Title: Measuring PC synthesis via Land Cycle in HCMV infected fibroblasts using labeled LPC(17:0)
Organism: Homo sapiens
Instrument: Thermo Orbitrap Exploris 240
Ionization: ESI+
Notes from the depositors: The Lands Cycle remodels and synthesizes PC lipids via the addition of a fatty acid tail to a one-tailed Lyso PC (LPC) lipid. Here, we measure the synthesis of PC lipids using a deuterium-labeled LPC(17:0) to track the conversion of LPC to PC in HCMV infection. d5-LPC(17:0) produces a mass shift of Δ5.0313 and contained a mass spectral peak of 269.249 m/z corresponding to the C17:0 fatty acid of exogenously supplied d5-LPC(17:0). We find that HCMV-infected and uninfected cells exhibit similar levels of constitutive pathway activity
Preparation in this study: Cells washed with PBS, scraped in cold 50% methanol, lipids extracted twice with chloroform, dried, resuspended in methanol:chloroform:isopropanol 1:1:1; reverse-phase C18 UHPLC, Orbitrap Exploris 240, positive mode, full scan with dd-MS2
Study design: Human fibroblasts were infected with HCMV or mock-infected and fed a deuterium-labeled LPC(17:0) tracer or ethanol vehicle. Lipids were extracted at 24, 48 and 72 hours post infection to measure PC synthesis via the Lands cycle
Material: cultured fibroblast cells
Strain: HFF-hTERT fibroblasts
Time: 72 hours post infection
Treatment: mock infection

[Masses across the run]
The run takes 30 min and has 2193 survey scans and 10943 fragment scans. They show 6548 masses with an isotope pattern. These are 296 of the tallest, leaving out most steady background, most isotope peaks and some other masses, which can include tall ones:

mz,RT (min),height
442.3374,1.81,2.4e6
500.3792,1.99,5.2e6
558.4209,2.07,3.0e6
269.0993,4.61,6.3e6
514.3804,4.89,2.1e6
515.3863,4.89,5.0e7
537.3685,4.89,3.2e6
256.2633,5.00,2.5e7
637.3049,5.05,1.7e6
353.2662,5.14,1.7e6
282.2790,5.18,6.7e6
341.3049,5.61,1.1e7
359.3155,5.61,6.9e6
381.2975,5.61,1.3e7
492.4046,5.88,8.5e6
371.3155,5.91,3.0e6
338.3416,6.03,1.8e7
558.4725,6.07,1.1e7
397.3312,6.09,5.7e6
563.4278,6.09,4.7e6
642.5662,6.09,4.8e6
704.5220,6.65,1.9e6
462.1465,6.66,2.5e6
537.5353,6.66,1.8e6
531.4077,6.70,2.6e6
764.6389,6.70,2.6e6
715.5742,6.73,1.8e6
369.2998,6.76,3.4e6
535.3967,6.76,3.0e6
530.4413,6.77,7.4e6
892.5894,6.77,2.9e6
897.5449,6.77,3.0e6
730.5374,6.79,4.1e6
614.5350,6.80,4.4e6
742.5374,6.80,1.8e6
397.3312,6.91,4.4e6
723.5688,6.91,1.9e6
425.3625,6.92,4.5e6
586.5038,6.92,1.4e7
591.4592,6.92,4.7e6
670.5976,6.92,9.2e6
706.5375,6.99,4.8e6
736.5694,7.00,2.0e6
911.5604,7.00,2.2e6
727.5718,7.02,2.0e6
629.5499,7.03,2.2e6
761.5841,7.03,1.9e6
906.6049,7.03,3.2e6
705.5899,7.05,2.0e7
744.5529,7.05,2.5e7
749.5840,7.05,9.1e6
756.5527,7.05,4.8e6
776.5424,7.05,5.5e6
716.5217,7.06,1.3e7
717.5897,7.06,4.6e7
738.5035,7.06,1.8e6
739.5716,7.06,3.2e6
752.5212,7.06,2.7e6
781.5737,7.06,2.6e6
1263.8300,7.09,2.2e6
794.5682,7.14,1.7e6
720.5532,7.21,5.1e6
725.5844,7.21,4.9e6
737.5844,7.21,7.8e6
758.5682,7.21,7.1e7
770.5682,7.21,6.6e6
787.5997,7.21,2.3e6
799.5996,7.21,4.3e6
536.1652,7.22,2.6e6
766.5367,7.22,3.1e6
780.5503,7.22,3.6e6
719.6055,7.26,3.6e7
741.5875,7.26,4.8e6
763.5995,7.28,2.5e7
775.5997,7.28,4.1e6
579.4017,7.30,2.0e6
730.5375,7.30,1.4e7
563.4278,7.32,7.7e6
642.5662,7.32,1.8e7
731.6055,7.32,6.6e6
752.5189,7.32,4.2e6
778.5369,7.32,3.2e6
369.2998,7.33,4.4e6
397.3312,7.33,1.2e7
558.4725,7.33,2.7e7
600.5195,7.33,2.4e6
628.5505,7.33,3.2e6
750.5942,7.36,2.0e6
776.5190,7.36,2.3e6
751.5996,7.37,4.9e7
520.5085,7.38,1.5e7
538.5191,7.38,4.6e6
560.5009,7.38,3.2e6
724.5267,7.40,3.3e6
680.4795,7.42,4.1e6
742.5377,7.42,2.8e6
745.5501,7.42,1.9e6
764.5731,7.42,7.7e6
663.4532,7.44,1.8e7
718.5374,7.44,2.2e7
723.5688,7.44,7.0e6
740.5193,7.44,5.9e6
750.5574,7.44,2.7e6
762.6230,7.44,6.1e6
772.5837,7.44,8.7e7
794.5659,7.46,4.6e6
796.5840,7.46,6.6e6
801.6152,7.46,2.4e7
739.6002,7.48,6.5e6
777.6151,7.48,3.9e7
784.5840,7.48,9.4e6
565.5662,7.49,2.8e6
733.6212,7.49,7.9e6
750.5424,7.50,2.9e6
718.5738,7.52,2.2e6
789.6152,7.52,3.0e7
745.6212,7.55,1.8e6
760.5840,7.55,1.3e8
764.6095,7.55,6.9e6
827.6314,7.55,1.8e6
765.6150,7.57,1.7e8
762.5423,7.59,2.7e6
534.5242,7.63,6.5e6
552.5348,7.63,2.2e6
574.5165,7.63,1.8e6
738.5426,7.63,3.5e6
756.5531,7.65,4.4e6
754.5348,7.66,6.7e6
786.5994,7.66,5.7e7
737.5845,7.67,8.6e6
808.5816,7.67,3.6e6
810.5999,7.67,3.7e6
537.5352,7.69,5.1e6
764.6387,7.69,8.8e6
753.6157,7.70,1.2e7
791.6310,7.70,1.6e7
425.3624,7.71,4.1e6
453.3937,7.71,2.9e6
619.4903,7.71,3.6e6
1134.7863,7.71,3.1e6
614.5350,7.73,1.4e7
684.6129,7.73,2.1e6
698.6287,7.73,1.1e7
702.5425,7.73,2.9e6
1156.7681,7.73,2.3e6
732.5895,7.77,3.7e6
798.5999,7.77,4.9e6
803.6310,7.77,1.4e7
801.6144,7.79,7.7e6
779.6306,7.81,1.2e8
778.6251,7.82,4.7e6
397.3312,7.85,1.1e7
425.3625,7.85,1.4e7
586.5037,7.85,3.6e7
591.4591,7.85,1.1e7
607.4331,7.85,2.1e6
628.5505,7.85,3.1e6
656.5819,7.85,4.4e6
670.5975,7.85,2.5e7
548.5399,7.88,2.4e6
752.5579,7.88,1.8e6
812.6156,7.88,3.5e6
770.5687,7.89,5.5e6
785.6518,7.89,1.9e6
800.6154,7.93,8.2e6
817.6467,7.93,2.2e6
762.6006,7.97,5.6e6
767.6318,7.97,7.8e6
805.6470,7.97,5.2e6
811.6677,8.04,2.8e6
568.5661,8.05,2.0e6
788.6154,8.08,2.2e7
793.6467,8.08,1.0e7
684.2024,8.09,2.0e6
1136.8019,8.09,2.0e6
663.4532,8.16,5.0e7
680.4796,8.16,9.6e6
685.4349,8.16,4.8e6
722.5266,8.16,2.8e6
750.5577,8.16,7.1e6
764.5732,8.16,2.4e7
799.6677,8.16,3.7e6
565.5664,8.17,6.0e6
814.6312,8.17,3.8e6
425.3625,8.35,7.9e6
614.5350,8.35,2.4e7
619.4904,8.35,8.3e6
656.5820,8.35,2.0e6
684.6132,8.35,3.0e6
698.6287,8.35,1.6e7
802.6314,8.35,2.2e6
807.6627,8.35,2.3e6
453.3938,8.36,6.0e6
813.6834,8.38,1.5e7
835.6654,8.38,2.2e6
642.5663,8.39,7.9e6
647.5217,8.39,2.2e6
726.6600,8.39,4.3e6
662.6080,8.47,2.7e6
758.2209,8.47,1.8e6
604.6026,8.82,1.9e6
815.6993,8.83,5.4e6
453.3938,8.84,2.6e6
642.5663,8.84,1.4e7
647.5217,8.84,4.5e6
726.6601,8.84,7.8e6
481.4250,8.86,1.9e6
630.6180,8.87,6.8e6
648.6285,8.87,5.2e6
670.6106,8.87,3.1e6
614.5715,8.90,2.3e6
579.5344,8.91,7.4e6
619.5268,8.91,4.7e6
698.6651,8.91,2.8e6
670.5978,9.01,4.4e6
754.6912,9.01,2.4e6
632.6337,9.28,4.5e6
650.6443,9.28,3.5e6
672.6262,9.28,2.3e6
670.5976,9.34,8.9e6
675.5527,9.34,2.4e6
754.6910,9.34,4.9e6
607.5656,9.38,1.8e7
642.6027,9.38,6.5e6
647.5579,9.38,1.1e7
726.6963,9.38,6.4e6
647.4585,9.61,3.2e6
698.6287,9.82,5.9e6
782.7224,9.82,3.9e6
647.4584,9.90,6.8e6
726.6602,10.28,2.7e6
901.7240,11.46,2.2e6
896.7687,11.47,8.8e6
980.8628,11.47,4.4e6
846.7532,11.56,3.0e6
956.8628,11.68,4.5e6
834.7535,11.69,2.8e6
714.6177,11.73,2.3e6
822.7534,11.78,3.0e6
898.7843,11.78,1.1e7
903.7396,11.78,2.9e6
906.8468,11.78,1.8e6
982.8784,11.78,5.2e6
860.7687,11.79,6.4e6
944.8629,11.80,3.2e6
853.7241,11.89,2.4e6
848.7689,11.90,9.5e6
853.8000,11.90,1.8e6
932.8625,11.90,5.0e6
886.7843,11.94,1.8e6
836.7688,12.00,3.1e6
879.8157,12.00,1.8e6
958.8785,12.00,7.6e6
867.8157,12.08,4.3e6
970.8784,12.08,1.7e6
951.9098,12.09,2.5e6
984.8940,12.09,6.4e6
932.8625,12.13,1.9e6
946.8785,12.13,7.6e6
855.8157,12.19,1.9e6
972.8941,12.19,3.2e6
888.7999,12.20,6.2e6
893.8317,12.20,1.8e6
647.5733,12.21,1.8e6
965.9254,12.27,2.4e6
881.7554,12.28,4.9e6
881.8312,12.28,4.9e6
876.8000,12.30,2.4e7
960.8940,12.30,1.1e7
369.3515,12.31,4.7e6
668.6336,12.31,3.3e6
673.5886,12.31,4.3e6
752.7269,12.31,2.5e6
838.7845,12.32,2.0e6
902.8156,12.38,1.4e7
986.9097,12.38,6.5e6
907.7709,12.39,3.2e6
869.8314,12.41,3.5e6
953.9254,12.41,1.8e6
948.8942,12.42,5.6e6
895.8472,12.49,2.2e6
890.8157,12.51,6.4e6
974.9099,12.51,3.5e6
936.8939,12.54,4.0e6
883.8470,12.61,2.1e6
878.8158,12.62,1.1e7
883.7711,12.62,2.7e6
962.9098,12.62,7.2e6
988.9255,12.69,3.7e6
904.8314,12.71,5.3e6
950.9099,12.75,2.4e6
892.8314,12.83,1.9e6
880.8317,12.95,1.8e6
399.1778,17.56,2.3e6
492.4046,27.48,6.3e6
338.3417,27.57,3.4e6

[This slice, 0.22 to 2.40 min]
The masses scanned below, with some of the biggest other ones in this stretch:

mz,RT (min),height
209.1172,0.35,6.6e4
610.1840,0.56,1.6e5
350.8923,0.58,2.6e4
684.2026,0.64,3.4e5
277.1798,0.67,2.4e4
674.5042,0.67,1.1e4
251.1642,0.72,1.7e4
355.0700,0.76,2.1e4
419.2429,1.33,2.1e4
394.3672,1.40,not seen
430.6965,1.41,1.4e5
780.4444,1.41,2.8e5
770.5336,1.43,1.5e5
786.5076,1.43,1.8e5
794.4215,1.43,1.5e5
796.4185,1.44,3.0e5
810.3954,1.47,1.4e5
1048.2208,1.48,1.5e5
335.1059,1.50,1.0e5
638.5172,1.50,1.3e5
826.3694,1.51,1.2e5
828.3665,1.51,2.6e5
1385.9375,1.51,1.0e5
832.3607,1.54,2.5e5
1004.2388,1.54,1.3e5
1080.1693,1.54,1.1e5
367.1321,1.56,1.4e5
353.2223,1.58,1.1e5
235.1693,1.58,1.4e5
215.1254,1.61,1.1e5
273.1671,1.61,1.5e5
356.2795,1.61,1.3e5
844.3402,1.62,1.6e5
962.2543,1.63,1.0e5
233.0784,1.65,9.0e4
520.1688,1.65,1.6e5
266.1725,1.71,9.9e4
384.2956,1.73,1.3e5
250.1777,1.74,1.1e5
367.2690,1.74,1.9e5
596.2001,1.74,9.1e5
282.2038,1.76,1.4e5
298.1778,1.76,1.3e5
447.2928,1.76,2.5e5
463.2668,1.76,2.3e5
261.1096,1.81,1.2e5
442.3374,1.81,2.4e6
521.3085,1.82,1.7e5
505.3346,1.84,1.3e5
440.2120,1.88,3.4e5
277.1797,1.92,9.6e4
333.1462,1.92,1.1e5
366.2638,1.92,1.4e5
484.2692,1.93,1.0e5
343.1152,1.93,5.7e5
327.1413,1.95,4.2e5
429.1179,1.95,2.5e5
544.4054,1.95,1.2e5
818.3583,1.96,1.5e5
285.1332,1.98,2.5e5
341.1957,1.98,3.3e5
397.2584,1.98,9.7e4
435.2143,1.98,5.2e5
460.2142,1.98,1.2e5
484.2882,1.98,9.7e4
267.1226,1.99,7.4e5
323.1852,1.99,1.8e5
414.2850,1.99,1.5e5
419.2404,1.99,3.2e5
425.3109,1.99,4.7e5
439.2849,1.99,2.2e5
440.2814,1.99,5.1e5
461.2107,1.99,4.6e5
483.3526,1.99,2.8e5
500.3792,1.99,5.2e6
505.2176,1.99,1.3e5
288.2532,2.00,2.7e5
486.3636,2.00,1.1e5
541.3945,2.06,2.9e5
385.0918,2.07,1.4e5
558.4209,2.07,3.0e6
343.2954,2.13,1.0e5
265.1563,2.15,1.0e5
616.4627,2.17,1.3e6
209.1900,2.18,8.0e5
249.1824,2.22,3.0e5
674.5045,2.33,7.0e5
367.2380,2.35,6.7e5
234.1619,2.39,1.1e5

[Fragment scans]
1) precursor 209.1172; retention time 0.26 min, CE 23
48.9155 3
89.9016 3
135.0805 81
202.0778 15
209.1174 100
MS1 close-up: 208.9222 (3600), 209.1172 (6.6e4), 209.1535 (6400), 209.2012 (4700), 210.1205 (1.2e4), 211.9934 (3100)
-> Ion formula C12H17O3+; adduct and structure open.
Peak assignments:
- m/z 135.0805 C9H11O+ loss of C3H6O2
- m/z 209.1174 C12H17O3+ (precursor)

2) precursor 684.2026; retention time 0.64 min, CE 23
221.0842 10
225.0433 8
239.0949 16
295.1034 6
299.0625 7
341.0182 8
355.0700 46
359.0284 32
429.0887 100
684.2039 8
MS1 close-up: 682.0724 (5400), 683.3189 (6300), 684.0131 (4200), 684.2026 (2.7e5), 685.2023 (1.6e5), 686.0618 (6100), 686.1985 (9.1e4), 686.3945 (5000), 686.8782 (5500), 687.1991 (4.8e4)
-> Likely siloxane background ion.

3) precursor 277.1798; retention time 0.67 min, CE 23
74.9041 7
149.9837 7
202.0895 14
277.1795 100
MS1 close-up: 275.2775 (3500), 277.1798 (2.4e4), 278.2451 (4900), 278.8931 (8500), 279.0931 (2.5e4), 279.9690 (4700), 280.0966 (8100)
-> Ion formula probably C17H25O3+. This scan alone may not settle the call.

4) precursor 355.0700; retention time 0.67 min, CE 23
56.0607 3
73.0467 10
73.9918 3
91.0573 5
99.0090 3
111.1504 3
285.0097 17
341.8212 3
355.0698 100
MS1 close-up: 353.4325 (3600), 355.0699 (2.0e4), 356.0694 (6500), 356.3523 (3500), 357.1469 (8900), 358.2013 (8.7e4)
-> Likely siloxane background ion.

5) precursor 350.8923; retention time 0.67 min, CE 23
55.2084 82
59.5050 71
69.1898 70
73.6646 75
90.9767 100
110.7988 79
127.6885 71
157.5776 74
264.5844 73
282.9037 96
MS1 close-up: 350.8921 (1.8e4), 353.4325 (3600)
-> Likely inorganic or metal-containing ion.

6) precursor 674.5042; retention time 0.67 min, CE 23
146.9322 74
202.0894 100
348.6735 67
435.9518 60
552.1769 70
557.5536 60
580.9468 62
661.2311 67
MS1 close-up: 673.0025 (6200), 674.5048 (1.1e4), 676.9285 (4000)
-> Likely inorganic or metal-containing ion.

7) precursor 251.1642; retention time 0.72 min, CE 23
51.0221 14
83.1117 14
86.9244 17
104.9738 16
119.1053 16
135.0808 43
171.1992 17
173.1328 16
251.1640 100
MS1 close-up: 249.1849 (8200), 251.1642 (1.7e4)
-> Ion formula probably C15H23O3+.

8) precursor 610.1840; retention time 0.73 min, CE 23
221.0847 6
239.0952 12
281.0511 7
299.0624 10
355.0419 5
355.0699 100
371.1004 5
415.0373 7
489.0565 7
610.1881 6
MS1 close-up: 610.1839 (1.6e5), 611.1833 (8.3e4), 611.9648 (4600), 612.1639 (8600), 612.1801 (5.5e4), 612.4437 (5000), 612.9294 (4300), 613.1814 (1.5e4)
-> Likely siloxane background ion.

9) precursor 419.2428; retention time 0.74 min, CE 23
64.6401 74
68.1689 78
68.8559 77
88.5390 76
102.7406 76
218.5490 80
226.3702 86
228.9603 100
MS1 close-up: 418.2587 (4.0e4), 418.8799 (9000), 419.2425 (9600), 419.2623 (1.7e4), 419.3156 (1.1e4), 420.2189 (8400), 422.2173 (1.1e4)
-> Ion formula probably C24H35O6+. This ion alone may not settle the call. Much of the strong signal is not assigned to this ion. The spectrum may be mixed.

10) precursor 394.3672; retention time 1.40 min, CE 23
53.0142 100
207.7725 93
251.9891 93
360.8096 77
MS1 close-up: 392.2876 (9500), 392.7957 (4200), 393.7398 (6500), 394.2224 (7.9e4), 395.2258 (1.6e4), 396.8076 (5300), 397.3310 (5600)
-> Ion formula probably C25H48NO2+. Much of the strong signal is not assigned to this ion.

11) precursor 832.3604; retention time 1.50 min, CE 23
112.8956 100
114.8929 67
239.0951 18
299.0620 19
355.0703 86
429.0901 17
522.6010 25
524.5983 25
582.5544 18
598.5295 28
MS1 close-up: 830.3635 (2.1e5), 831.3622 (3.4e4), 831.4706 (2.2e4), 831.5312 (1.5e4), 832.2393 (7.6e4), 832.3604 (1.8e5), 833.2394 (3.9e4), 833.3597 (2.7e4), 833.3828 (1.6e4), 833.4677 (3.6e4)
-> Likely siloxane background ion.

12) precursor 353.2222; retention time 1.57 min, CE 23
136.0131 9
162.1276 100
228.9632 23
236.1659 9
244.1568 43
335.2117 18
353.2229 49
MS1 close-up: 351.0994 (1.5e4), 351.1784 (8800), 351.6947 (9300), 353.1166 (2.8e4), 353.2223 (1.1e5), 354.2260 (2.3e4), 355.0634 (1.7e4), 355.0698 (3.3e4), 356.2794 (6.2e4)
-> Ion formula C22H29N2O2+; adduct and structure open.
Peak assignments:
- m/z 162.1276 C11H16N+ loss of C11H13NO2
- m/z 244.1568 C15H20N2O+•
- m/z 335.2117 C22H27N2O+ loss of H2O
- m/z 353.2229 C22H29N2O2+ (precursor)

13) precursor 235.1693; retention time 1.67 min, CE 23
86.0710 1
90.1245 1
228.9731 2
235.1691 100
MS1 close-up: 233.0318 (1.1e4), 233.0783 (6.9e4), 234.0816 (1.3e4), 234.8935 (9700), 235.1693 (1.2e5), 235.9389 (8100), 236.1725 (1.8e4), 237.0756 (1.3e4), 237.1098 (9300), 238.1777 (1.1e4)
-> Ion formula C15H23O2+; adduct and structure open. This scan alone may not settle the call.

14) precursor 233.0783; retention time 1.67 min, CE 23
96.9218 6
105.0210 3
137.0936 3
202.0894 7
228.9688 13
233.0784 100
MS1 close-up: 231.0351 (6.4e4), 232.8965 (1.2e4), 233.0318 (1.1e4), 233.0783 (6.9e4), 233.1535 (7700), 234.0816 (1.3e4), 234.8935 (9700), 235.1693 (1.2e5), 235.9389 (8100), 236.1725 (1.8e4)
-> Ion formula probably C11H14NaO4+.

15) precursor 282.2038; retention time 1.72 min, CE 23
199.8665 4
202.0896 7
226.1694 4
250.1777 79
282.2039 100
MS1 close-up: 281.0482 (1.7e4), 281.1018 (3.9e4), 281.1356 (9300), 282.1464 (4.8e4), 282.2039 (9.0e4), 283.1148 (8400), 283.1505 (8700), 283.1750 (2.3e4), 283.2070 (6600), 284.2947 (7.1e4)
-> Ion formula probably C14H29NNaO3+.
Peak assignments:
- m/z 250.1777 C13H25NNaO2+ loss of CH4O
- m/z 282.2039 C14H29NNaO3+ (precursor)

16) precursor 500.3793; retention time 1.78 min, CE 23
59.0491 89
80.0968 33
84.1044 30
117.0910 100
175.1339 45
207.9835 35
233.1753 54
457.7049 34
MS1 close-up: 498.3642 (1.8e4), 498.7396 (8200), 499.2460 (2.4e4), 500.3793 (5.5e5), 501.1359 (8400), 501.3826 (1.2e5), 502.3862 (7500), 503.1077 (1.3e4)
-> Ion formula C24H54NO9+; adduct and structure open. This ion alone may not settle the call.
Peak assignments:
- m/z 59.0491 C3H7O+
- m/z 117.0910 C6H13O2+
- m/z 233.1753 C12H25O4+

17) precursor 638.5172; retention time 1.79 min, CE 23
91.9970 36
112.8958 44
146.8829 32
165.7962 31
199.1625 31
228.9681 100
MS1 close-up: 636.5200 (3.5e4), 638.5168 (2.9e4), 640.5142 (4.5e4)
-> Likely inorganic or metal-containing ion.

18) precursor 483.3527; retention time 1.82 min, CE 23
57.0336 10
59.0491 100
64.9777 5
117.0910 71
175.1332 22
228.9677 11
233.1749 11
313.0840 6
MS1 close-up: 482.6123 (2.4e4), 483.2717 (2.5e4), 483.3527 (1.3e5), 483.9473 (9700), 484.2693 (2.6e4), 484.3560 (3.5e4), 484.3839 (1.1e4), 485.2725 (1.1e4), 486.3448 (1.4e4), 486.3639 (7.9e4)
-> [M+H]+, C24H50O9, CC(O)COC(C)COC(C)COC(C)COC(C)COC(C)COC(C)COC(C)CO, PPG (8) [level 2]. (Organooxygen compounds).
Peak assignments:
- m/z 57.0336 C3H5O+
- m/z 59.0491 C3H7O+
- m/z 117.0910 C6H13O2+
- m/z 175.1332 C9H19O3+
- m/z 233.1749 C12H25O4+

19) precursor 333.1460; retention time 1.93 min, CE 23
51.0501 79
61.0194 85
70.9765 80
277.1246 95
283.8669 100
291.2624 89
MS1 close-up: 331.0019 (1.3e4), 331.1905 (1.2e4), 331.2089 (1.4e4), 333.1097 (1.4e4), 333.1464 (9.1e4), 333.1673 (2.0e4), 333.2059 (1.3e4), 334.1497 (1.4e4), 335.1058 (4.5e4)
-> Ion formula C17H26KO4+; adduct and structure open. This ion alone may not settle the call.

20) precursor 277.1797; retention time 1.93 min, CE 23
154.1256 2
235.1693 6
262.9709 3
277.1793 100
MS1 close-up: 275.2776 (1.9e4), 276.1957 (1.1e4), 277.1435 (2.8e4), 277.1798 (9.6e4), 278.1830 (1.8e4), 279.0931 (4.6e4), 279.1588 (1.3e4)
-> Ion formula C17H25O3+; adduct and structure open.
Peak assignments:
- m/z 235.1693 C15H23O2+ loss of C2H2O
- m/z 277.1793 C17H25O3+ (precursor)

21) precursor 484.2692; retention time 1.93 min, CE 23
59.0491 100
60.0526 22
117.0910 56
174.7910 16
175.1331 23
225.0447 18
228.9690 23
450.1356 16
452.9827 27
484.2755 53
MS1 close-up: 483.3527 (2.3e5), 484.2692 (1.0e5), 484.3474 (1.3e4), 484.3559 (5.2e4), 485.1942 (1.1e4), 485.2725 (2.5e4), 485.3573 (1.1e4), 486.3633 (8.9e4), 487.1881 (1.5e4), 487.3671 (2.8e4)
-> Not annotated.

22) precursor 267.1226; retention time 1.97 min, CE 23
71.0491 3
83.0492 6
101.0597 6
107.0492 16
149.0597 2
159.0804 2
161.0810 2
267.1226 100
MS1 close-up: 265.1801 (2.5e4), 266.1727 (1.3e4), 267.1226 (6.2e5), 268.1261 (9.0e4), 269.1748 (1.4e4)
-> Ion formula C14H19O5+; adduct and structure open.
Peak assignments:
- m/z 71.0491 C4H7O+ loss of C10H12O4
- m/z 83.0492 C5H7O+ loss of C9H12O4
- m/z 101.0597 C5H9O2+ loss of C9H10O3
- m/z 107.0492 C7H7O+ loss of C7H12O4
- m/z 149.0597 C9H9O2+ loss of C5H10O3
- m/z 159.0804 C11H11O+ loss of C3H8O4
- m/z 161.0810 C7H13O4+ loss of C7H6O
- m/z 267.1226 C14H19O5+ (precursor)

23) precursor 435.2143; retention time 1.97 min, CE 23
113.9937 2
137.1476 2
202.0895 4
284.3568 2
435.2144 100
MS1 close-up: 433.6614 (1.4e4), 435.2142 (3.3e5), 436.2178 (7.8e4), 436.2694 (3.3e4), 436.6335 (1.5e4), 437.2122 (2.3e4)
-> Ion formula probably C22H36KO6+. This ion alone may not settle the call.

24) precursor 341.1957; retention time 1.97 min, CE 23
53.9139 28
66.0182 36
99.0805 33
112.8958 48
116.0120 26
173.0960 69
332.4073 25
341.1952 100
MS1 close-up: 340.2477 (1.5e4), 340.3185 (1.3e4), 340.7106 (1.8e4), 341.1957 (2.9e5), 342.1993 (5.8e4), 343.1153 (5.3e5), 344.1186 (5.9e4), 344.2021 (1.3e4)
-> Ion formula probably C18H29O6+. This scan alone may not settle the call.

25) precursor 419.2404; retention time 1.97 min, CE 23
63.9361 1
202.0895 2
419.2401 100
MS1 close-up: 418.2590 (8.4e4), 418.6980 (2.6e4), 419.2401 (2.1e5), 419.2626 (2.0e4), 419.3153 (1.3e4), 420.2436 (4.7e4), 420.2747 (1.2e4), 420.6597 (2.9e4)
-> Elutes with scan 23, and together they fit one molecule, C22H36O6, as [M+K]+ there and [M+Na]+ here. So this ion is probably C22H36NaO6+.

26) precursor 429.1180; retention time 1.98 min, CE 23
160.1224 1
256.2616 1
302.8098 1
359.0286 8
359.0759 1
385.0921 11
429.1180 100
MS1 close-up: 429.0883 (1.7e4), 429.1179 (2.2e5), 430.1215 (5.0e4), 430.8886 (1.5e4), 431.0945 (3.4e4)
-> Likely siloxane background ion.

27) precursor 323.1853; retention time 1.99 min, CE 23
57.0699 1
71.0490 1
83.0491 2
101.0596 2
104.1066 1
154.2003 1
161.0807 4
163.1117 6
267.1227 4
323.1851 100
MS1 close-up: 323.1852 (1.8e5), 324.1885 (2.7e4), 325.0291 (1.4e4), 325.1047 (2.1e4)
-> Ion formula probably C18H27O5+.
Peak assignments:
- m/z 57.0699 C4H9+
- m/z 71.0490 C4H7O+
- m/z 83.0491 C5H7O+
- m/z 101.0596 C5H9O2+
- m/z 161.0807 C7H13O4+ loss of C11H14O
- m/z 163.1117 C11H15O+ loss of C7H12O4
- m/z 267.1227 C14H19O5+ loss of C4H8
- m/z 323.1851 C18H27O5+ (precursor)

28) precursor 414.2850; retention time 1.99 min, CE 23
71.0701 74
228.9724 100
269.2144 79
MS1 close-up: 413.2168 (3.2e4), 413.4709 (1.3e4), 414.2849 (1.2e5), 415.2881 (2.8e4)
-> Elutes with scan 23, and together they fit one molecule, C22H36O6, as [M+K]+ there and [M+NH4]+ here. The ion is then C22H40NO6+.

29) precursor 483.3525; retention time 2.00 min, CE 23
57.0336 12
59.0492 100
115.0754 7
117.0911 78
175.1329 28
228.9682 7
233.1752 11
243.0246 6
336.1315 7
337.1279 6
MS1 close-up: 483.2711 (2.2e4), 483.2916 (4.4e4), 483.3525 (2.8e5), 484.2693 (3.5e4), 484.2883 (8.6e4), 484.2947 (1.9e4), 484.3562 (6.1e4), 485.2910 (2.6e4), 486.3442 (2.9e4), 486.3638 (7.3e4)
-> [M+H]+ of C24H50O9. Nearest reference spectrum PPG (8), CC(O)COC(C)COC(C)COC(C)COC(C)COC(C)COC(C)COC(C)CO; the fit is partial, so an isomer is as likely. (Organooxygen compounds).
Peak assignments:
- m/z 57.0336 C3H5O+
- m/z 59.0492 C3H7O+
- m/z 115.0754 C6H11O2+
- m/z 117.0911 C6H13O2+
- m/z 175.1329 C9H19O3+
- m/z 233.1752 C12H25O4+

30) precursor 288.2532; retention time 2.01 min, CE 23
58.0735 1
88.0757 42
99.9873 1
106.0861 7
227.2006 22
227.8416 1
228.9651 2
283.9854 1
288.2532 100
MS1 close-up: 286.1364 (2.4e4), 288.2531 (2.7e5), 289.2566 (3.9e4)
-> [M+H]+ of C16H33NO3: Lauryl diethanolamide, CCCCCCCCCCCC(=O)N(CCO)CCO, or an isomer much like it. Likely class: Fatty Acyls.
Ranked candidates for C16H33NO3 [M+H]+:
- Lauryl diethanolamide, CCCCCCCCCCCC(=O)N(CCO)CCO 15%
- other 85%
Peak assignments:
- m/z 88.0757 C4H10NO+
- m/z 106.0861 C4H12NO2+ loss of C12H22O
- m/z 227.2006 C14H27O2+ loss of C2H7NO
- m/z 288.2532 C16H34NO3+ (precursor)

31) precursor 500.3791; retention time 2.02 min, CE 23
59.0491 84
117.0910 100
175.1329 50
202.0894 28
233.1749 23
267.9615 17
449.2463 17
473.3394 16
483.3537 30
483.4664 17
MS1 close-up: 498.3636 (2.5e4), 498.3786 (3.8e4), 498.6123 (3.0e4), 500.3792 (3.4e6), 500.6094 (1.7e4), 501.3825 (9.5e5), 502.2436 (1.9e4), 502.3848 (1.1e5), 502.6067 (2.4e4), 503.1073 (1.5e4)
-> This mass peaks at the same time as that of scan 18, and the two masses fit one molecule, C24H50O9, as [M+H]+ there and [M+NH4]+ here. [M+NH4]+ of C24H50O9, probably PPG (8), CC(O)COC(C)COC(C)COC(C)COC(C)COC(C)COC(C)COC(C)CO. Likely class: Organooxygen compounds.
Ranked candidates for C24H50O9 [M+NH4]+:
- PPG (8), CC(O)COC(C)COC(C)COC(C)COC(C)COC(C)COC(C)COC(C)CO 89%
- other 11%
Peak assignments:
- m/z 59.0491 C3H7O+
- m/z 117.0910 C6H13O2+
- m/z 175.1329 C9H19O3+
- m/z 233.1749 C12H25O4+
- m/z 483.3537 C24H51O9+ loss of NH3

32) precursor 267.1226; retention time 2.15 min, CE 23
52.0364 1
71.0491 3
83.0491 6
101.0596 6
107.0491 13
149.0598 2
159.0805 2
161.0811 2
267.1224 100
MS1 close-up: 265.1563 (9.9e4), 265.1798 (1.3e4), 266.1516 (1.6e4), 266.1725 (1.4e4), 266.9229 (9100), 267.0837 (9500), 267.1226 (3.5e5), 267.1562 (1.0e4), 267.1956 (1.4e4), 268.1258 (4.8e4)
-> Ion formula C14H19O5+; adduct and structure open.
Peak assignments:
- m/z 71.0491 C4H7O+ loss of C10H12O4
- m/z 83.0491 C5H7O+ loss of C9H12O4
- m/z 101.0596 C5H9O2+ loss of C9H10O3
- m/z 107.0491 C7H7O+ loss of C7H12O4
- m/z 149.0598 C9H9O2+ loss of C5H10O3
- m/z 159.0805 C11H11O+ loss of C3H8O4
- m/z 161.0811 C7H13O4+ loss of C7H6O
- m/z 267.1224 C14H19O5+ (precursor)

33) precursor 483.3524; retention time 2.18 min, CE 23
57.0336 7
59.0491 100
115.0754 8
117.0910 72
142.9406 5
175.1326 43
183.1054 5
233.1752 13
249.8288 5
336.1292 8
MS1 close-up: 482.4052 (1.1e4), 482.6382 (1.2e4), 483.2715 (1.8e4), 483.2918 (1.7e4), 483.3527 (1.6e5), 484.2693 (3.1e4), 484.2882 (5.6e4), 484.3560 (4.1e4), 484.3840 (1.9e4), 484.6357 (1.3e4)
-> [M+H]+, C24H50O9, CC(O)COC(C)COC(C)COC(C)COC(C)COC(C)COC(C)COC(C)CO, PPG (8) [level 2] No standard was run, so an isomer is possible. (Organooxygen compounds).
Peak assignments:
- m/z 57.0336 C3H5O+
- m/z 59.0491 C3H7O+
- m/z 115.0754 C6H11O2+
- m/z 117.0910 C6H13O2+
- m/z 175.1326 C9H19O3+
- m/z 233.1752 C12H25O4+

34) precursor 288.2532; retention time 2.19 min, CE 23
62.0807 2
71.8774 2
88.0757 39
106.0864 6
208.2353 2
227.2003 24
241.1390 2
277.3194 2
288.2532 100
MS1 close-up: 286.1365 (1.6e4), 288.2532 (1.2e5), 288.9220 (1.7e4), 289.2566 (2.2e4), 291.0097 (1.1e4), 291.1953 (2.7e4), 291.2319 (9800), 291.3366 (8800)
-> [M+H]+ of C16H33NO3: Lauryl diethanolamide, CCCCCCCCCCCC(=O)N(CCO)CCO, or an isomer much like it. Likely class: Fatty Acyls.
Ranked candidates for C16H33NO3 [M+H]+:
- Lauryl diethanolamide, CCCCCCCCCCCC(=O)N(CCO)CCO 15%
- other 85%
Peak assignments:
- m/z 88.0757 C4H10NO+
- m/z 106.0864 C4H12NO2+ loss of C12H22O
- m/z 227.2003 C14H27O2+ loss of C2H7NO
- m/z 288.2532 C16H34NO3+ (precursor)

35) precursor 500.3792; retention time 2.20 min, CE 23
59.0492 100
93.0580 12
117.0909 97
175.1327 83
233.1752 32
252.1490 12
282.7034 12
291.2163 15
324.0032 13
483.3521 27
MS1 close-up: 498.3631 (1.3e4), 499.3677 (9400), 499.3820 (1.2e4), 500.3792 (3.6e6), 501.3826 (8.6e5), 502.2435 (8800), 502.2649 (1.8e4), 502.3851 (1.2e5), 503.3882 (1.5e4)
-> This mass peaks at the same time as that of scan 18, and together they fit one molecule, C24H50O9, as [M+H]+ there and [M+NH4]+ here. PPG (8), CC(O)COC(C)COC(C)COC(C)COC(C)COC(C)COC(C)COC(C)CO; C24H50O9, [M+NH4]+. No standard was run. Likely class: Organooxygen compounds.
Ranked candidates for C24H50O9 [M+NH4]+:
- PPG (8), CC(O)COC(C)COC(C)COC(C)COC(C)COC(C)COC(C)COC(C)CO 91%
- other 9%
Peak assignments:
- m/z 59.0492 C3H7O+
- m/z 117.0909 C6H13O2+
- m/z 175.1327 C9H19O3+
- m/z 233.1752 C12H25O4+
- m/z 483.3521 C24H51O9+ loss of NH3

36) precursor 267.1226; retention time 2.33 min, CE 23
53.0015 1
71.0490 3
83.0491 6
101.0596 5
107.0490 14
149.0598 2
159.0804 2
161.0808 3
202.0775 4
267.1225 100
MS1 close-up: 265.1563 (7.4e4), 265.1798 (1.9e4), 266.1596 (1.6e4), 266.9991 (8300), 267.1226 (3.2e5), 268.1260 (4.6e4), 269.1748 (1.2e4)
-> Ion formula C14H19O5+; adduct and structure open.
Peak assignments:
- m/z 53.0015 C3HO+
- m/z 71.0490 C4H7O+ loss of C10H12O4
- m/z 83.0491 C5H7O+ loss of C9H12O4
- m/z 101.0596 C5H9O2+ loss of C9H10O3
- m/z 107.0490 C7H7O+ loss of C7H12O4
- m/z 149.0598 C9H9O2+ loss of C5H10O3
- m/z 159.0804 C11H11O+ loss of C3H8O4
- m/z 161.0808 C7H13O4+ loss of C7H6O
- m/z 267.1225 C14H19O5+ (precursor)

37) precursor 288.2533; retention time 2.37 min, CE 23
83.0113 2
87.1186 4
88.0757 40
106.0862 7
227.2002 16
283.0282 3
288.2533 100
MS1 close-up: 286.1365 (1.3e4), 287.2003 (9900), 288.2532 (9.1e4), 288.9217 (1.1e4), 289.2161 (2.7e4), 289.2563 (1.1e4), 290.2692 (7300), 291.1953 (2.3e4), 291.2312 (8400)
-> [M+H]+ of C16H33NO3: Lauryl diethanolamide, CCCCCCCCCCCC(=O)N(CCO)CCO, or an isomer much like it. Likely class: Fatty Acyls.
Ranked candidates for C16H33NO3 [M+H]+:
- Lauryl diethanolamide, CCCCCCCCCCCC(=O)N(CCO)CCO 15%
- other 85%
Peak assignments:
- m/z 88.0757 C4H10NO+
- m/z 106.0862 C4H12NO2+ loss of C12H22O
- m/z 227.2002 C14H27O2+ loss of C2H7NO
- m/z 288.2533 C16H34NO3+ (precursor)

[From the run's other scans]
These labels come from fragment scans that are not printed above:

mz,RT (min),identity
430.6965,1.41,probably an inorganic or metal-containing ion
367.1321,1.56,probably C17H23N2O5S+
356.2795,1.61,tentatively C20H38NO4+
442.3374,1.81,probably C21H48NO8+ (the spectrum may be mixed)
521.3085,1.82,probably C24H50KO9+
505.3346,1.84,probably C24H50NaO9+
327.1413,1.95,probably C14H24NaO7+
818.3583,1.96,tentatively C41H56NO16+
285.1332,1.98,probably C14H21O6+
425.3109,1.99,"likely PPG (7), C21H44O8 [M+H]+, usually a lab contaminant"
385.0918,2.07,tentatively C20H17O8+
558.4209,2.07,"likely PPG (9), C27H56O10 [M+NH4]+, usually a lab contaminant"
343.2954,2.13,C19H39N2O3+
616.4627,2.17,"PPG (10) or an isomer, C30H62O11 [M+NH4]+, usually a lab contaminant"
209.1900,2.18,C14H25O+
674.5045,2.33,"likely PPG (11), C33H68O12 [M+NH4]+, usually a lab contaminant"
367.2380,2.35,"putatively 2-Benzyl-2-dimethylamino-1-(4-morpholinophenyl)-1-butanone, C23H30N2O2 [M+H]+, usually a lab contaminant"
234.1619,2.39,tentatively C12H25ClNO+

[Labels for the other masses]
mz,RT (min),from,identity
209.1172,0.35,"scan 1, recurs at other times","C12H17O3+ (perhaps background, or a peak's tail)"
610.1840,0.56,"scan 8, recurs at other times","probably a siloxane background ion (perhaps background, or a peak's tail)"
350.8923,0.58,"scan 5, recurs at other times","probably an inorganic or metal-containing ion (perhaps background, or a peak's tail)"
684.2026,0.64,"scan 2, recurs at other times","probably a siloxane background ion (perhaps background, or a peak's tail)"
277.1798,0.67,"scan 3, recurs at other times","tentatively C17H25O3+ (perhaps background, or a peak's tail)"
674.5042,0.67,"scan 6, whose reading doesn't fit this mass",unknown
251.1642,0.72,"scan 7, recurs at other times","tentatively C15H23O3+ (perhaps background, or a peak's tail)"
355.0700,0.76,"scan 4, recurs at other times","probably a siloxane background ion (perhaps background, or a peak's tail)"
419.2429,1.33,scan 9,tentatively C24H35O6+ (the spectrum may be mixed)
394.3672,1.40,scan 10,"tentatively C25H48NO2+ (the spectrum may be mixed) (not in the survey scan, so doubtful)"
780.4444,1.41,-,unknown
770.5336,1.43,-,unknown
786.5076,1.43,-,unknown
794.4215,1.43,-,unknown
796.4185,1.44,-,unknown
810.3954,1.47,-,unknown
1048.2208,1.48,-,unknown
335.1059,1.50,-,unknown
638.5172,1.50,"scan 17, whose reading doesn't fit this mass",unknown
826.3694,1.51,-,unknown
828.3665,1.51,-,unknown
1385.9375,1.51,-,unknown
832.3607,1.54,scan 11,probably a siloxane background ion
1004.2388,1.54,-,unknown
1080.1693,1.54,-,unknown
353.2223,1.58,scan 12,C22H29N2O2+
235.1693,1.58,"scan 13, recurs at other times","probably C15H23O2+ (perhaps background, or a peak's tail)"
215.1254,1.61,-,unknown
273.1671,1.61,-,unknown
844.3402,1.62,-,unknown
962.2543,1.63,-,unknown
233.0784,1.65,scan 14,tentatively C11H14NaO4+
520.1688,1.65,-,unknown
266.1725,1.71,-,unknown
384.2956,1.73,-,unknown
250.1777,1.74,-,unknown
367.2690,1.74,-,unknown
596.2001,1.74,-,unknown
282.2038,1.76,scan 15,tentatively C14H29NNaO3+
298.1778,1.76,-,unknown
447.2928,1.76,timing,probably [M+Na]+ of the molecule that gives 442.3374 (C21H44O8)
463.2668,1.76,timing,probably [M+K]+ of the molecule that gives 442.3374 (C21H44O8)
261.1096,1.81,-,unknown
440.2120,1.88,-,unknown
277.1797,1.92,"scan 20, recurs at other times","C17H25O3+ (perhaps background, or a peak's tail)"
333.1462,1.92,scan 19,probably C17H26KO4+
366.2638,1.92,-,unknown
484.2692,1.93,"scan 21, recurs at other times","unknown (perhaps background, or a peak's tail)"
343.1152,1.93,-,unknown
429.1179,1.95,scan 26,probably a siloxane background ion
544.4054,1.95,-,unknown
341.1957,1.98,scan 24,tentatively C18H29O6+
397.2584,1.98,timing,probably [M+H]+ of the molecule that gives 435.2143 (tentatively C22H36O6)
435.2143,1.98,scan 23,"tentatively C22H36KO6+, which with 397.2584, 419.2404 and 414.2850 fits [M+K]+ of C22H36O6"
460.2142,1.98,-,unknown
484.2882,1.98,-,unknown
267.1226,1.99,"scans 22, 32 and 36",C14H19O5+
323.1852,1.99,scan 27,tentatively C18H27O5+
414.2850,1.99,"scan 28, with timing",probably [M+NH4]+ of the molecule that gives 435.2143 (tentatively C22H36O6)
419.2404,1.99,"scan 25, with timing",probably [M+Na]+ of the molecule that gives 435.2143 (tentatively C22H36O6)
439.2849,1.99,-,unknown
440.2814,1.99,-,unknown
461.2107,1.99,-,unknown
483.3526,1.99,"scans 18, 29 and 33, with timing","probably [M+H]+ of the molecule that gives 500.3792 (likely PPG (8)), usually a lab contaminant"
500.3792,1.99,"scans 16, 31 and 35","likely PPG (8), C24H50O9 [M+NH4]+, usually a lab contaminant"
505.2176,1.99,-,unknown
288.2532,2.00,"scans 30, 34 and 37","Lauryl diethanolamide or an isomer, C16H33NO3 [M+H]+, usually a lab contaminant"
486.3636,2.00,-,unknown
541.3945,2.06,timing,"probably [M+H]+ of the molecule that gives 558.4209 (likely PPG (9)), usually a lab contaminant"
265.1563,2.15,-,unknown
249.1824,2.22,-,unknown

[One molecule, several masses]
- At 1.81 min, 3 masses probably come from one molecule, C21H44O8: 442.3374 [M+NH4]+, 447.2928 [M+Na]+ and 463.2668 [M+K]+.
- At 1.98 min, 4 masses probably come from one molecule, C22H36O6: 435.2143 [M+K]+, 397.2584 [M+H]+, 419.2404 [M+Na]+ and 414.2850 [M+NH4]+.
- At 1.99 min, 2 masses probably come from one molecule, likely PPG (8) (C24H50O9), usually a lab contaminant: 500.3792 [M+NH4]+ and 483.3526 [M+H]+.
- At 2.07 min, 2 masses probably come from one molecule, likely PPG (9) (C27H56O10), usually a lab contaminant: 558.4209 [M+NH4]+ and 541.3945 [M+H]+.